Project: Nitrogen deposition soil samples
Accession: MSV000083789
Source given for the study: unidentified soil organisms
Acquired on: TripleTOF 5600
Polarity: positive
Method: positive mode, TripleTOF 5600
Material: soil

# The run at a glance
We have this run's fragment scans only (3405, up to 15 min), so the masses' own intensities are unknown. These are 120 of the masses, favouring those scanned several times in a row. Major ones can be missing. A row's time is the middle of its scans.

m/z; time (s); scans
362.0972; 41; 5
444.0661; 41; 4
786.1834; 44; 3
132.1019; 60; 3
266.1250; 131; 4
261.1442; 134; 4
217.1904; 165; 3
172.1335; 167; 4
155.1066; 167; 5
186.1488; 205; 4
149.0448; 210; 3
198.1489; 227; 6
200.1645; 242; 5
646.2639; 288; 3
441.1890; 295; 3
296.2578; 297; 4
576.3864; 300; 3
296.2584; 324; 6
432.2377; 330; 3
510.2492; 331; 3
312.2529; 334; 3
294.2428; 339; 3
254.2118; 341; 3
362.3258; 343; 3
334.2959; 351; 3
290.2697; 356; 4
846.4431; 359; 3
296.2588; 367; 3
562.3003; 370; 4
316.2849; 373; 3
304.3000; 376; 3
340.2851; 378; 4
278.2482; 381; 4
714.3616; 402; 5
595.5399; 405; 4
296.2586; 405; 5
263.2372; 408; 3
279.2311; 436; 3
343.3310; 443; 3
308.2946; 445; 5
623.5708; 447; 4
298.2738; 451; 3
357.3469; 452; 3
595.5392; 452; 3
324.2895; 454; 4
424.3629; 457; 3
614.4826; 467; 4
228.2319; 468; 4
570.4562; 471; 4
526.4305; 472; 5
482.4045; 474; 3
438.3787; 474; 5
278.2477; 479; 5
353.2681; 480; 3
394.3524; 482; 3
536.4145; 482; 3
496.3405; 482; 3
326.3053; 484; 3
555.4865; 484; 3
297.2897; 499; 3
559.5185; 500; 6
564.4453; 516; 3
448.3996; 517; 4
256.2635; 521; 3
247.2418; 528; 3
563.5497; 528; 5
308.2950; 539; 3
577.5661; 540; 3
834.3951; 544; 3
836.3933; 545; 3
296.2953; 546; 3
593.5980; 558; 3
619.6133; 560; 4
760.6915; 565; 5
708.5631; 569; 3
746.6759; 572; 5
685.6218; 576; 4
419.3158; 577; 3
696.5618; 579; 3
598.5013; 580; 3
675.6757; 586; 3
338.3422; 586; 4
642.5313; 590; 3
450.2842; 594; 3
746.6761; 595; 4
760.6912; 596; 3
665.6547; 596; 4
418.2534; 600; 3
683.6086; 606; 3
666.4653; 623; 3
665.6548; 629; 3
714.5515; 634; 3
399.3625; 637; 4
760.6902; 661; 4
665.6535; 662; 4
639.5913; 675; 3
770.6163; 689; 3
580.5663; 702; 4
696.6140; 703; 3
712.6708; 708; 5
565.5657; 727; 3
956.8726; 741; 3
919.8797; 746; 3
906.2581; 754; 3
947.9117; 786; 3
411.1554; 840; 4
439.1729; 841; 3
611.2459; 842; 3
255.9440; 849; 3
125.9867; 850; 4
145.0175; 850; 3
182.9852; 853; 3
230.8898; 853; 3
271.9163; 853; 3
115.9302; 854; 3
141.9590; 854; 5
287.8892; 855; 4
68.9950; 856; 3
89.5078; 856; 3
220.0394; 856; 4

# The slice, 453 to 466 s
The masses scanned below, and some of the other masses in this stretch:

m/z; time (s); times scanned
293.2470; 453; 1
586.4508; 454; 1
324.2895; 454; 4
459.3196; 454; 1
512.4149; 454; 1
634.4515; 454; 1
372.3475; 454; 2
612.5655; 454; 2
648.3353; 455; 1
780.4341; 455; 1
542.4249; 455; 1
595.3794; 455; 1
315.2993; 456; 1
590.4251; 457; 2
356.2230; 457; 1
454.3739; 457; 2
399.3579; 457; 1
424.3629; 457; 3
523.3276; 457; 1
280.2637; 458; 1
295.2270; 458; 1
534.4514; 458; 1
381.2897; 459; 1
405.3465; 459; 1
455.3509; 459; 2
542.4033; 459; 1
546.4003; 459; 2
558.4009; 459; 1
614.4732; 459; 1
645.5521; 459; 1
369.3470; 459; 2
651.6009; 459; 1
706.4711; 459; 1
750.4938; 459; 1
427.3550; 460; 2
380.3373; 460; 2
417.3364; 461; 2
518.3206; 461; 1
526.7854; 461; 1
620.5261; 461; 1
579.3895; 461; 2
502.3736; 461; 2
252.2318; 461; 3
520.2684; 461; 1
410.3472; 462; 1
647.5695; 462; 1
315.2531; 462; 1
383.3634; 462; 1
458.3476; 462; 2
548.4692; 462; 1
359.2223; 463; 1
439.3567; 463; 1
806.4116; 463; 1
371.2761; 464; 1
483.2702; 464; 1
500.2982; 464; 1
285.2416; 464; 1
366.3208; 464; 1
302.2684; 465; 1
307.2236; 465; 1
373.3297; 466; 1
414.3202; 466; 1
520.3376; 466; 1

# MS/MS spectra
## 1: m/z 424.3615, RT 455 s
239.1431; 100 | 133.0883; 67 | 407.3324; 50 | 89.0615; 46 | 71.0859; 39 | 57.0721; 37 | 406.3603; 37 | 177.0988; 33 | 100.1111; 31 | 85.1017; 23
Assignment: Ion formula probably C22H50NO6+.

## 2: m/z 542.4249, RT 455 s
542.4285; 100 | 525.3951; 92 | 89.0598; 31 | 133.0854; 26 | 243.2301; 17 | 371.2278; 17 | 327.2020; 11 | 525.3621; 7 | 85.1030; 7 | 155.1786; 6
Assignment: Ion C27H60NO9+, likely [M+NH4]+ of C27H56O9; structure open. Class: Organooxygen compounds.
Candidates for C27H56O9 [M+NH4]+, with the chance of each:
CCCCCCCCCCCOCCOCCOCCOCCOCCOCCOCCOCCO: 0.50
something else: 0.50
Assigned peaks:
89.0598: C4H9O2+
133.0854: C6H13O3+
155.1786: C11H23+
243.2301: C15H31O2+
327.2020: C14H31O8+
371.2278: C16H35O9+ loss of C11H25N
525.3951: C27H57O9+ loss of NH3
542.4285: C27H60NO9+ (precursor)

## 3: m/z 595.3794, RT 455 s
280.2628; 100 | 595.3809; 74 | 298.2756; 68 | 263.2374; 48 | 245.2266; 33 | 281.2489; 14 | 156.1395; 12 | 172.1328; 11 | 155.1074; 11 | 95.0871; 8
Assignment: Ion formula probably C31H56NaO9+. This ion alone may not settle the call. Much of the strong signal is not assigned to this ion.

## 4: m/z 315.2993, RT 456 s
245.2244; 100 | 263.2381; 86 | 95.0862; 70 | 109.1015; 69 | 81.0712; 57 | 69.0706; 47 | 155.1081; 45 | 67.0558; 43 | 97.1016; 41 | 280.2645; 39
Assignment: Formula candidates: C18H39N2O2+, score 0.12. Low-mass fragments fit 109.1015 C8H13+, 97.1016 C7H13+, 95.0862 C7H11+, 81.0712 C6H9+, 69.0706 C5H9+.

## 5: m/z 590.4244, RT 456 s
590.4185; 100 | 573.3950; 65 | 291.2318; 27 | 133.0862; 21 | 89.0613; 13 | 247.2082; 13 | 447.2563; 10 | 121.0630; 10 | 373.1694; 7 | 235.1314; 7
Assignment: Precursor loses NH3 to 573.3950.

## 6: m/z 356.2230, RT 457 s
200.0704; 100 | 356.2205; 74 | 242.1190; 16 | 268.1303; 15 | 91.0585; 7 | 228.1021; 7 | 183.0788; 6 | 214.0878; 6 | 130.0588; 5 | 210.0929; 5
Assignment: The ion is C22H30NO3+. Class: Pyridines and derivatives.
Assigned peaks:
183.0788: C13H11O+ loss of C9H19NO2
200.0704: C12H10NO2+ loss of C10H20O
210.0929: C14H12NO+ loss of C8H18O2
214.0878: C13H12NO2+ loss of C9H18O
228.1021: C14H14NO2+ loss of C8H16O
242.1190: C15H16NO2+ loss of C7H14O
356.2205: C22H30NO3+ (precursor)

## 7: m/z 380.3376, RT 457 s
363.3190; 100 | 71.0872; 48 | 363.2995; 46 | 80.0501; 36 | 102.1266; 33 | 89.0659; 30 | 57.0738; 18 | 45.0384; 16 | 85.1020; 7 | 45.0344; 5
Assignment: Ion formula probably C20H46NO5+. Much of the strong signal is not assigned to this ion.

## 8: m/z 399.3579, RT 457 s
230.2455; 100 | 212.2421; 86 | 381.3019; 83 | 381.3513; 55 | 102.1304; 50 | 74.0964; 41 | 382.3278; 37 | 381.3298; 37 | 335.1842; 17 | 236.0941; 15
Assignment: Ion formula probably C23H47N2O3+. Much of the strong signal is not assigned to this ion.

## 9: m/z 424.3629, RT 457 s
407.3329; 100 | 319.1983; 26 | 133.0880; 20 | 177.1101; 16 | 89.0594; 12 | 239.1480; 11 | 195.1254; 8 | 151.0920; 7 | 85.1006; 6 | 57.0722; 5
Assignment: Likely Laureth-5, CCCCCCCCCCCCOCCOCCOCCOCCOCCO or a close isomer (C22H46O6, [M+NH4]+). Class: Organooxygen compounds.
Assigned peaks:
85.1006: C6H13+
239.1480: C10H23O6+ loss of C12H27N
407.3329: C22H47O6+ loss of NH3

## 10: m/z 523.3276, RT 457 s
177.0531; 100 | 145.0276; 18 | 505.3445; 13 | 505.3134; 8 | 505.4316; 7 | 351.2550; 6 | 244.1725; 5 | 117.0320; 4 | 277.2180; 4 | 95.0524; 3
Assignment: The ion is C29H47O8+. Class: Cinnamic acids and derivatives.
Candidates for C29H46O8 [M+H]+, with the chance of each:
COc1cc(C=CC(=O)OCCCCCCCCCCCCCCCC(=O)OC(CO)CO)ccc1O: 0.15
COc1cc(C=CC(=O)OCCCCCCCCCCCCCCCC(=O)OCC(O)CO)ccc1O (in silico): 0.06
something else: 0.79
Assigned peaks:
145.0276: C9H5O2+
177.0531: C10H9O3+
351.2550: C21H35O4+ loss of C8H12O4
505.3134: C29H45O7+ loss of H2O

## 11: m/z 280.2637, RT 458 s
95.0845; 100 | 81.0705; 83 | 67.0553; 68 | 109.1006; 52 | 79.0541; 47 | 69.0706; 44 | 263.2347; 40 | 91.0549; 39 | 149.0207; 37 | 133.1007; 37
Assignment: The ion is C18H34NO+. Class: Fatty Acyls.
Assigned peaks:
67.0553: C5H7+
69.0706: C5H9+
79.0541: C6H7+
81.0705: C6H9+ loss of C12H25NO
91.0549: C7H7+
95.0845: C7H11+ loss of C11H23NO
109.1006: C8H13+ loss of C10H21NO
133.1007: C10H13+
263.2347: C18H31O+ loss of NH3

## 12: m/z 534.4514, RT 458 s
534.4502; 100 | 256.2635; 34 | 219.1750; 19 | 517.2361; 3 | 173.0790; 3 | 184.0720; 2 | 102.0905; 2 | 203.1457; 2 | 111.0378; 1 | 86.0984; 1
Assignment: Ion formula probably C33H60NO4+.
Candidates for C33H59NO4 [M+H]+, with the chance of each:
CCCCCCCCCCCCN(CCO)CCOC(=O)CCc1cc(C(C)(C)C)c(O)c(C(C)(C)C)c1 (in silico): 0.13
something else: 0.87
Assigned peaks:
102.0905: C5H12NO+
219.1750: C15H23O+
256.2635: C16H34NO+
534.4502: C33H60NO4+ (precursor)

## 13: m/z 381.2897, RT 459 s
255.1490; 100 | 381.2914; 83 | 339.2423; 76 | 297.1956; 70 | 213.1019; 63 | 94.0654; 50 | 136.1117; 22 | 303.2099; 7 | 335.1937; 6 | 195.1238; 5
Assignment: Tentatively 1,3-bis[2,6-di(propan-2-yl)phenyl]urea, CC(C)c1cccc(C(C)C)c1NC(=O)Nc1c(C(C)C)cccc1C(C)C or a related isomer (C25H36N2O, [M+H]+). Class: Benzene and substituted derivatives.
Candidates for C25H36N2O [M+H]+, with the chance of each:
1,3-bis[2,6-di(propan-2-yl)phenyl]urea, CC(C)c1cccc(C(C)C)c1NC(=O)Nc1c(C(C)C)cccc1C(C)C: 0.37
something else: 0.63
Assigned peaks:
94.0654: C6H8N+
136.1117: C9H14N+
213.1019: C13H13N2O+ loss of C12H24
255.1490: C16H19N2O+ loss of C9H18
297.1956: C19H25N2O+ loss of C6H12
303.2099: C23H27+
339.2423: C22H31N2O+ loss of C3H6
381.2914: C25H37N2O+ (precursor)

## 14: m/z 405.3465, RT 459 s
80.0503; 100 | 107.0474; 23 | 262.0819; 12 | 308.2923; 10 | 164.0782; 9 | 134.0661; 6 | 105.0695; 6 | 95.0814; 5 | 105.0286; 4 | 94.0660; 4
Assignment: Formula candidates: C25H45N2O2+, score 0.28. Low-mass fragments fit 80.0503 C5H6N+.

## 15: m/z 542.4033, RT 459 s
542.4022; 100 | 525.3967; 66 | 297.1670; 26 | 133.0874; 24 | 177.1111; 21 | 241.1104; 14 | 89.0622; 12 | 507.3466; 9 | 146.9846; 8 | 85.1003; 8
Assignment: Low-mass fragments fit 85.1003 C6H13+.

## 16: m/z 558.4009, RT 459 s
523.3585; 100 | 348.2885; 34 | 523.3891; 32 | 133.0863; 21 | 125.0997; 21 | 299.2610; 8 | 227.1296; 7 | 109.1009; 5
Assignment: Formula candidates: C30H56NO8+, score 0.31.

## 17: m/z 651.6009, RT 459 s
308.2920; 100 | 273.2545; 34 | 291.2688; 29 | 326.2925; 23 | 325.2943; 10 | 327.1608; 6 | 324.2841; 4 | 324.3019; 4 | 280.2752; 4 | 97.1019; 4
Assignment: Ion formula probably C40H79N2O4+. This scan alone may not settle the call.
Assigned peaks:
273.2545: C15H33N2O2+
291.2688: C20H35O+
308.2920: C20H38NO+

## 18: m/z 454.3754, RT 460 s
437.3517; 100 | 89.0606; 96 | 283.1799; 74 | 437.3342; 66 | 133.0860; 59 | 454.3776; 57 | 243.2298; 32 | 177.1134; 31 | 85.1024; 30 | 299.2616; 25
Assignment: The ion is C23H52NO7+. This scan alone may not settle the call.

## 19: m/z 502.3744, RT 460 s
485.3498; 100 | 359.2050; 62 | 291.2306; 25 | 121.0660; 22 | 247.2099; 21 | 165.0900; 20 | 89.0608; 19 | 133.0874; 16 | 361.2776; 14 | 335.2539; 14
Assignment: Ion C27H52NO7+, likely [M+NH4]+ of C27H48O7; structure open. Class: Benzene and substituted derivatives.
Candidates for C27H48O7 [M+NH4]+, with the chance of each:
CCCCCCC(C)(C)c1ccc(OCCOCCOCCOCCOCCOCCO)cc1: 0.13
CCCCCCCCCc1ccc(OCCOCCOCCOCCOCCOCCO)cc1: 0.12
something else: 0.75
Assigned peaks:
121.0660: C8H9O+
165.0900: C10H13O2+
359.2050: C18H31O7+ loss of C9H21N
485.3498: C27H49O7+ loss of NH3

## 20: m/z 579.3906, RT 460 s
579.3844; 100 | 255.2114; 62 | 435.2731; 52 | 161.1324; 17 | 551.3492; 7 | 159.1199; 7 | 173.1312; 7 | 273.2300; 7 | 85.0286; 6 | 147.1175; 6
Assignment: Likely Timosaponin a1, CC1CCC2(OC1)OC1CC3C4CCC5CC(OC6OC(CO)C(O)C(O)C6O)CCC5(C)C4CCC3(C)C1C2C or a close isomer (C33H54O8, [M+H]+).
Candidates for C33H54O8 [M+H]+, with the chance of each:
Timosaponin a1, CC1CCC2(OC1)OC1CC3C4CCC5CC(OC6OC(CO)C(O)C(O)C6O)CCC5(C)C4CCC3(C)C1C2C: 0.23
CC1CCC2(OC1)OC1CC3C4CCC5CC(OC(O)C(O)=C(O)C(O)CCO)CCC5(C)C4CCC3(C)C1C2C: 0.04
something else: 0.73
Assigned peaks:
85.0286: C4H5O2+
147.1175: C11H15+
161.1324: C12H17+
173.1312: C13H17+
255.2114: C19H27+
435.2731: C25H39O6+ loss of C8H16O2
579.3844: C33H55O8+ (precursor)

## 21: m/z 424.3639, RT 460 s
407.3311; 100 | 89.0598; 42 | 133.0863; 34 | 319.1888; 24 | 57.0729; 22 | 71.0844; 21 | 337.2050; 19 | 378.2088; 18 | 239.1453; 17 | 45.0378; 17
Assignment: The ion is C22H50NO6+. This scan alone may not settle the call.

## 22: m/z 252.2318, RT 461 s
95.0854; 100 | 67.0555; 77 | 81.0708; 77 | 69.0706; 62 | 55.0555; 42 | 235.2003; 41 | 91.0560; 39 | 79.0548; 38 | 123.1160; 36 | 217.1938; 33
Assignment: A weak lead: FA 16:2 amide, C16H29NO, [M+H]+.
Assigned peaks:
55.0555: C4H7+ loss of C12H23NO
67.0555: C5H7+ loss of C11H23NO
69.0706: C5H9+ loss of C11H21NO
79.0548: C6H7+ loss of C10H23NO
81.0708: C6H9+ loss of C10H21NO
95.0854: C7H11+ loss of C9H19NO
123.1160: C9H15+ loss of C7H15NO
217.1938: C16H25+ loss of H2O + NH3

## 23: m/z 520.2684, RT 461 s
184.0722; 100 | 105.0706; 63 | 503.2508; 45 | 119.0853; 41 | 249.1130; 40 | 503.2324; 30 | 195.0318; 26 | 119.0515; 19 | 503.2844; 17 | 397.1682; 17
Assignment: Low-mass fragments fit 105.0706 C8H9+.

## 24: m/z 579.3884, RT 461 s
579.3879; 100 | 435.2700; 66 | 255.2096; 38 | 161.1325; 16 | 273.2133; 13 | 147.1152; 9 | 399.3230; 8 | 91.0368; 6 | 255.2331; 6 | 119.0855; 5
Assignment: Likely Timosaponin a1, CC1CCC2(OC1)OC1CC3C4CCC5CC(OC6OC(CO)C(O)C(O)C6O)CCC5(C)C4CCC3(C)C1C2C or a close isomer (C33H54O8, [M+H]+).
Candidates for C33H54O8 [M+H]+, with the chance of each:
Timosaponin a1, CC1CCC2(OC1)OC1CC3C4CCC5CC(OC6OC(CO)C(O)C(O)C6O)CCC5(C)C4CCC3(C)C1C2C: 0.32
CC1CCC2(OC1)OC1CC3C4CCC5CC(OC(O)C(O)=C(O)C(O)CCO)CCC5(C)C4CCC3(C)C1C2C: 0.07
CC(CCC1(O)OC2CC3C4CC=C5CCCCC5(C)C4CCC3(C)C2C1C)COC1OC(CO)C(O)C(O)C1O: 0.04
CC(C)C=CC1(O)OC2CC3C4CCC5CC(OC6OC(CO)C(O)C(O)C6O)CCC5(C)C4CCC3(C)C2C1C: 0.04
CC1CCC2(OC1)OC1CC3C4CCC5CC(OC6C(CO)OC(O)C(O)C6O)CCC5(C)C4CCC3(C)C1C2C: 0.03
something else: 0.50
Assigned peaks:
119.0855: C9H11+
161.1325: C12H17+
255.2096: C19H27+
255.2331: C16H31O2+
399.3230: C27H43O2+ loss of C6H12O6
435.2700: C25H39O6+ loss of C8H16O2
579.3879: C33H55O8+ (precursor)

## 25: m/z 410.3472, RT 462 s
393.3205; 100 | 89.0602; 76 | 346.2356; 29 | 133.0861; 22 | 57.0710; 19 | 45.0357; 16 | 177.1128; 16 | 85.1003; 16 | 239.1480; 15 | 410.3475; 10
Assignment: Tentatively 2-[2-[2-[2-(2-undecoxyethoxy)ethoxy]ethoxy]ethoxy]ethanol, CCCCCCCCCCCOCCOCCOCCOCCOCCO or a related isomer (C21H44O6, [M+NH4]+). Class: Organooxygen compounds.
Candidates for C21H44O6 [M+NH4]+, with the chance of each:
2-[2-[2-[2-(2-undecoxyethoxy)ethoxy]ethoxy]ethoxy]ethanol, CCCCCCCCCCCOCCOCCOCCOCCOCCO: 0.42
CCC(C)CCCCCCCOCCOCCOCCOCCOCCO: 0.04
CC(C)CCCCCCCCOCCOCCOCCOCCOCCO: 0.03
something else: 0.51
Assigned peaks:
57.0710: C4H9+
85.1003: C6H13+
239.1480: C10H23O6+ loss of C11H25N
393.3205: C21H45O6+ loss of NH3
410.3475: C21H48NO6+ (precursor)

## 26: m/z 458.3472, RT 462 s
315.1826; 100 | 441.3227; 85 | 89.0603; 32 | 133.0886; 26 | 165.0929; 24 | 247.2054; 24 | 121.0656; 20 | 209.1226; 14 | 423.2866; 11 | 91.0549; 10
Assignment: The ion is C25H48NO6+. Class: Benzene and substituted derivatives.
Assigned peaks:
91.0549: C7H7+
121.0656: C8H9O+
247.2054: C17H27O+
315.1826: C16H27O6+ loss of C9H21N
441.3227: C25H45O6+ loss of NH3

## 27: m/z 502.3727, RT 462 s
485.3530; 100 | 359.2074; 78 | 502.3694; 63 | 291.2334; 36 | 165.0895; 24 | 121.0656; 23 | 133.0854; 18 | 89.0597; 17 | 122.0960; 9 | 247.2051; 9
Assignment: Ion C27H52NO7+, likely [M+NH4]+ of C27H48O7; structure open. Class: Benzene and substituted derivatives.
Candidates for C27H48O7 [M+NH4]+, with the chance of each:
CCCCCCC(C)(C)c1ccc(OCCOCCOCCOCCOCCOCCO)cc1: 0.13
CCCCCCCCCc1ccc(OCCOCCOCCOCCOCCOCCO)cc1: 0.12
something else: 0.75
Assigned peaks:
121.0656: C8H9O+
165.0895: C10H13O2+
247.2051: C17H27O+
359.2074: C18H31O7+ loss of C9H21N
502.3694: C27H52NO7+ (precursor)

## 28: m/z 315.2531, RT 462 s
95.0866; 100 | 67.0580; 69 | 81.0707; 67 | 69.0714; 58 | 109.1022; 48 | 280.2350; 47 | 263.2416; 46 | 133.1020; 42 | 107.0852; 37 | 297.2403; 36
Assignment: The ion is C18H35O4+. Much of the strong signal is not assigned to this ion.

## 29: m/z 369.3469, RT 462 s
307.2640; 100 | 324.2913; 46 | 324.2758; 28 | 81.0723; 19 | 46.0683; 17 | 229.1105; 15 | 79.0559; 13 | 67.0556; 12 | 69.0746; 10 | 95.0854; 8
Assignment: Formula candidates: C22H45N2O2+, score 0.19. Precursor loses C2H7N to 324.2913. Low-mass fragments fit 95.0854 C7H11+, 67.0556 C5H7+.

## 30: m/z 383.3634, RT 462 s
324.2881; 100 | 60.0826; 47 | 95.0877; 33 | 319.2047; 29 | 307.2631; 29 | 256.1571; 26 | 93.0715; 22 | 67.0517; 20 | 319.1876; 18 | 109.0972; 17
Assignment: The ion is C28H47+. Possibly formed in the source. Much of the strong signal is not assigned to this ion.

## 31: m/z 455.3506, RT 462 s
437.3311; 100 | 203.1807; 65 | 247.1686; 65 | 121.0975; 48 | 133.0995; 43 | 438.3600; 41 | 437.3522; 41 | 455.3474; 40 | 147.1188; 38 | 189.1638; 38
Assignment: The ion is C30H47O3+.

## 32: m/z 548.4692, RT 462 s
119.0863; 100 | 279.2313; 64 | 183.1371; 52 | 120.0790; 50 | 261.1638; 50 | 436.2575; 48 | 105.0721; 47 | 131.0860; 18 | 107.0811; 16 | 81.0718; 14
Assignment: Formula candidates: C34H62NO4+, score 0.56. Under C34H62NO4+: peaks explained: 279.2313 C18H31O2+, 261.1638 C20H21+, 183.1371 C11H19O2+, 131.0860 C10H11+, 119.0863 C9H11+.

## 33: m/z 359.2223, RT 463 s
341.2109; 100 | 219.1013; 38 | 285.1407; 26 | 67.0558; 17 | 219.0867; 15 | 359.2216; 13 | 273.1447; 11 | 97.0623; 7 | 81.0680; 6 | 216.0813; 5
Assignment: Tentatively Cannabidiolic acid, C=C(C)C1CCC(C)=CC1c1c(O)cc(CCCCC)c(C(=O)O)c1O (C22H30O4, [M+H]+).
Candidates for C22H30O4 [M+H]+, with the chance of each:
Cannabidiolic acid, C=C(C)C1CCC(C)=CC1c1c(O)cc(CCCCC)c(C(=O)O)c1O: 0.55
something else: 0.45
Assigned peaks:
219.1013: C13H15O3+ loss of C9H16O
341.2109: C22H29O3+ loss of H2O
359.2216: C22H31O4+ (precursor)

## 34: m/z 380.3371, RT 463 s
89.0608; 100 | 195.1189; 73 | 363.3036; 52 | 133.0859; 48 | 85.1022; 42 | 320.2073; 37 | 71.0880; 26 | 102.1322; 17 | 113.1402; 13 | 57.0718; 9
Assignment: Ion formula probably C20H46NO5+. This scan alone may not settle the call. Much of the strong signal is not assigned to this ion.

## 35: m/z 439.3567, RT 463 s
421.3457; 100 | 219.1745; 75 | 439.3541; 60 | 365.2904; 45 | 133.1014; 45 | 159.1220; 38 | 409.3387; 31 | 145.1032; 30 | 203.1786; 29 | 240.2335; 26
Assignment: The ion is C30H47O2+. Class: Prenol lipids.
Assigned peaks:
133.1014: C10H13+
203.1786: C15H23+
219.1745: C15H23O+
421.3457: C30H45O+ loss of H2O
439.3541: C30H47O2+ (precursor)

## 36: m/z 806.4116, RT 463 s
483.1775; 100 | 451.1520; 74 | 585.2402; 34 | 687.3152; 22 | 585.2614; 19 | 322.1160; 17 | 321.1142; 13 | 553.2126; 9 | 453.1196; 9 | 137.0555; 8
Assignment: Ion formula probably C45H60NO12+.
Assigned peaks:
322.1160: C12H20NO9+
453.1196: C24H21O9+
483.1775: C30H27O6+
687.3152: C40H47O10+ loss of C5H13NO2

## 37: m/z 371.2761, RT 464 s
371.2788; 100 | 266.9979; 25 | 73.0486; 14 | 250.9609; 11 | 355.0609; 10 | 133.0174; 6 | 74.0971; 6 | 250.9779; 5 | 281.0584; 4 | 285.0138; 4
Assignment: Reads as siloxane background ion. This scan alone may not settle the call.

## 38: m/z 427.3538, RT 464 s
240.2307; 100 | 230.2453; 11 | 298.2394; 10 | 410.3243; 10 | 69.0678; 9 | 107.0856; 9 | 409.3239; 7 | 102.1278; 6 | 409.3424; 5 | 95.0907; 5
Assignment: Ion formula probably C24H47N2O4+.
Assigned peaks:
102.1278: C6H16N+
107.0856: C8H11+
240.2307: C15H30NO+ loss of C9H17NO3
298.2394: C17H32NO3+ loss of C7H15NO
409.3424: C24H45N2O3+ loss of H2O
410.3243: C24H44NO4+ loss of NH3

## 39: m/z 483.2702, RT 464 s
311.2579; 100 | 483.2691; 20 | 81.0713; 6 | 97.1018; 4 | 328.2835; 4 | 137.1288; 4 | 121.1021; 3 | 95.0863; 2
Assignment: Likely the lipid LPG 16:1 (C22H43O9P, [M+H]+).
Assigned peaks:
81.0713: C6H9+
97.1018: C7H13+
311.2579: C19H35O3+ loss of C3H9O6P
483.2691: C22H44O9P+ (precursor)

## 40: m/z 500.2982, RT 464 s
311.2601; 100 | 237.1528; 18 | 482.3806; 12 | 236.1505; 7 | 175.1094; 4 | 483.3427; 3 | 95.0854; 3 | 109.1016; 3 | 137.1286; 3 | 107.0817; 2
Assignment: Elutes with scan 39, and the two masses fit one molecule, C22H43O9P, as [M+H]+ there and [M+NH4]+ here. Likely the lipid LPG 16:1 (C22H43O9P, [M+NH4]+).
Assigned peaks:
236.1505: C10H22NO5+
311.2601: C19H35O3+

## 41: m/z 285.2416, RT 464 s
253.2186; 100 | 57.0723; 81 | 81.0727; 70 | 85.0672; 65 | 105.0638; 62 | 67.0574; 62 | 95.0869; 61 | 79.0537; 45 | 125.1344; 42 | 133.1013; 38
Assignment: The ion is C17H33O3+. Possibly formed in the source. Much of the strong signal is not assigned to this ion.

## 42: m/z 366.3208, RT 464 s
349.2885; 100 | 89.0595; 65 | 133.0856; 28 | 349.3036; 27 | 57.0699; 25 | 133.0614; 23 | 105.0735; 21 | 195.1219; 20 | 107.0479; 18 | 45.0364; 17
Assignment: The ion is C19H44NO5+. This scan alone may not settle the call.

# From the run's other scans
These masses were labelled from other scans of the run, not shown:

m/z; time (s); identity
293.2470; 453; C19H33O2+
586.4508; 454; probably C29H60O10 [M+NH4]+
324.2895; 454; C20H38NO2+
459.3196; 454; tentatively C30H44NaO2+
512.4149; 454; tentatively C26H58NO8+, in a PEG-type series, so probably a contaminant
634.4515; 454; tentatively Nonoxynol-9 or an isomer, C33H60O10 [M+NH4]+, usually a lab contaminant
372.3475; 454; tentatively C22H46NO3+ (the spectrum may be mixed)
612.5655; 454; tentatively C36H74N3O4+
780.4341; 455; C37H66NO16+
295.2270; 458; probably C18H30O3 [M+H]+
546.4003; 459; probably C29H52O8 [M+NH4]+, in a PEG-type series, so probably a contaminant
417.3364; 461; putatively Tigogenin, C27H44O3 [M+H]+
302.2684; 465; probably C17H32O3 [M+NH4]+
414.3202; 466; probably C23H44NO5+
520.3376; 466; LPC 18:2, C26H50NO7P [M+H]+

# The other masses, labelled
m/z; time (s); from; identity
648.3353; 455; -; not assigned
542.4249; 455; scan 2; probably C27H56O9 [M+NH4]+
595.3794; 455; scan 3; tentatively C31H56NaO9+ (the spectrum may be mixed)
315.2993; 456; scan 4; not assigned
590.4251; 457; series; likely an ethoxylated polymer, one of a series with steps of C2H4O
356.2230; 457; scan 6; C22H30NO3+
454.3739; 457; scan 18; probably C23H52NO7+
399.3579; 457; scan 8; tentatively C23H47N2O3+ (the spectrum may be mixed)
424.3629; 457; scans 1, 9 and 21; likely Laureth-5 or an isomer, C22H46O6 [M+NH4]+, usually a lab contaminant
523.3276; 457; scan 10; C29H47O8+
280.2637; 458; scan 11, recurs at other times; C18H34NO+ (perhaps background, or a peak's tail)
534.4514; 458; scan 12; tentatively C33H60NO4+
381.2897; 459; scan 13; tentatively 1,3-bis[2,6-di(propan-2-yl)phenyl]urea or an isomer, C25H36N2O [M+H]+, usually a lab contaminant
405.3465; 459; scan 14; not assigned
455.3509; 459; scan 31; probably C30H47O3+
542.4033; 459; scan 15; not assigned
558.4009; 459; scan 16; not assigned
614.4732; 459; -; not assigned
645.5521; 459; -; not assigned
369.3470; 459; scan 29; not assigned
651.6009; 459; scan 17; tentatively C40H79N2O4+
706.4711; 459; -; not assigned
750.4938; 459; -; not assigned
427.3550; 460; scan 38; tentatively C24H47N2O4+
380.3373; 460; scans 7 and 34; tentatively C20H46NO5+ (the spectrum may be mixed), in a PEG-type series, so probably a contaminant
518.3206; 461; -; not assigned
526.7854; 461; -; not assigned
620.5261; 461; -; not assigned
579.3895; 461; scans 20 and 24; likely Timosaponin a1 or an isomer, C33H54O8 [M+H]+
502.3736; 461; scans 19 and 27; probably C27H48O7 [M+NH4]+, in a PEG-type series, so probably a contaminant
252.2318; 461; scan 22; tentatively FA 16:2 amide, C16H29NO [M+H]+
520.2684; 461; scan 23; not assigned
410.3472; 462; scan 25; tentatively 2-[2-[2-[2-(2-undecoxyethoxy)ethoxy]ethoxy]ethoxy]ethanol or an isomer, C21H44O6 [M+NH4]+, usually a lab contaminant
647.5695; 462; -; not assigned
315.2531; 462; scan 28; probably C18H35O4+ (the spectrum may be mixed)
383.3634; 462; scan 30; probably C28H47+ (the spectrum may be mixed)
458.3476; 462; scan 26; C25H48NO6+, in a PEG-type series, so probably a contaminant
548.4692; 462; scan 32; not assigned
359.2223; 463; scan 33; tentatively Cannabidiolic acid, C22H30O4 [M+H]+
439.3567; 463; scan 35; C30H47O2+
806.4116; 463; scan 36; tentatively C45H60NO12+
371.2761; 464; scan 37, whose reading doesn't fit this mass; not assigned
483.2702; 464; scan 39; likely LPG 16:1, C22H43O9P [M+H]+
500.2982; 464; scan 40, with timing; probably [M+NH4]+ of the molecule that gives 483.2702 (likely LPG 16:1)
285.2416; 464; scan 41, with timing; probably [M+H]+ of the molecule that gives 302.2684 (C17H32O3)
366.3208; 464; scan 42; probably C19H44NO5+
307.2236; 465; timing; probably [M+Na]+ of the molecule that gives 302.2684 (C17H32O3)
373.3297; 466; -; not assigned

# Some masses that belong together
- At 464 s, 2 masses probably come from one molecule, likely LPG 16:1 (C22H43O9P): 483.2702 [M+H]+ and 500.2982 [M+NH4]+.
- At 465 s, 3 masses probably come from one molecule, C17H32O3: 302.2684 [M+NH4]+, 285.2416 [M+H]+ and 307.2236 [M+Na]+.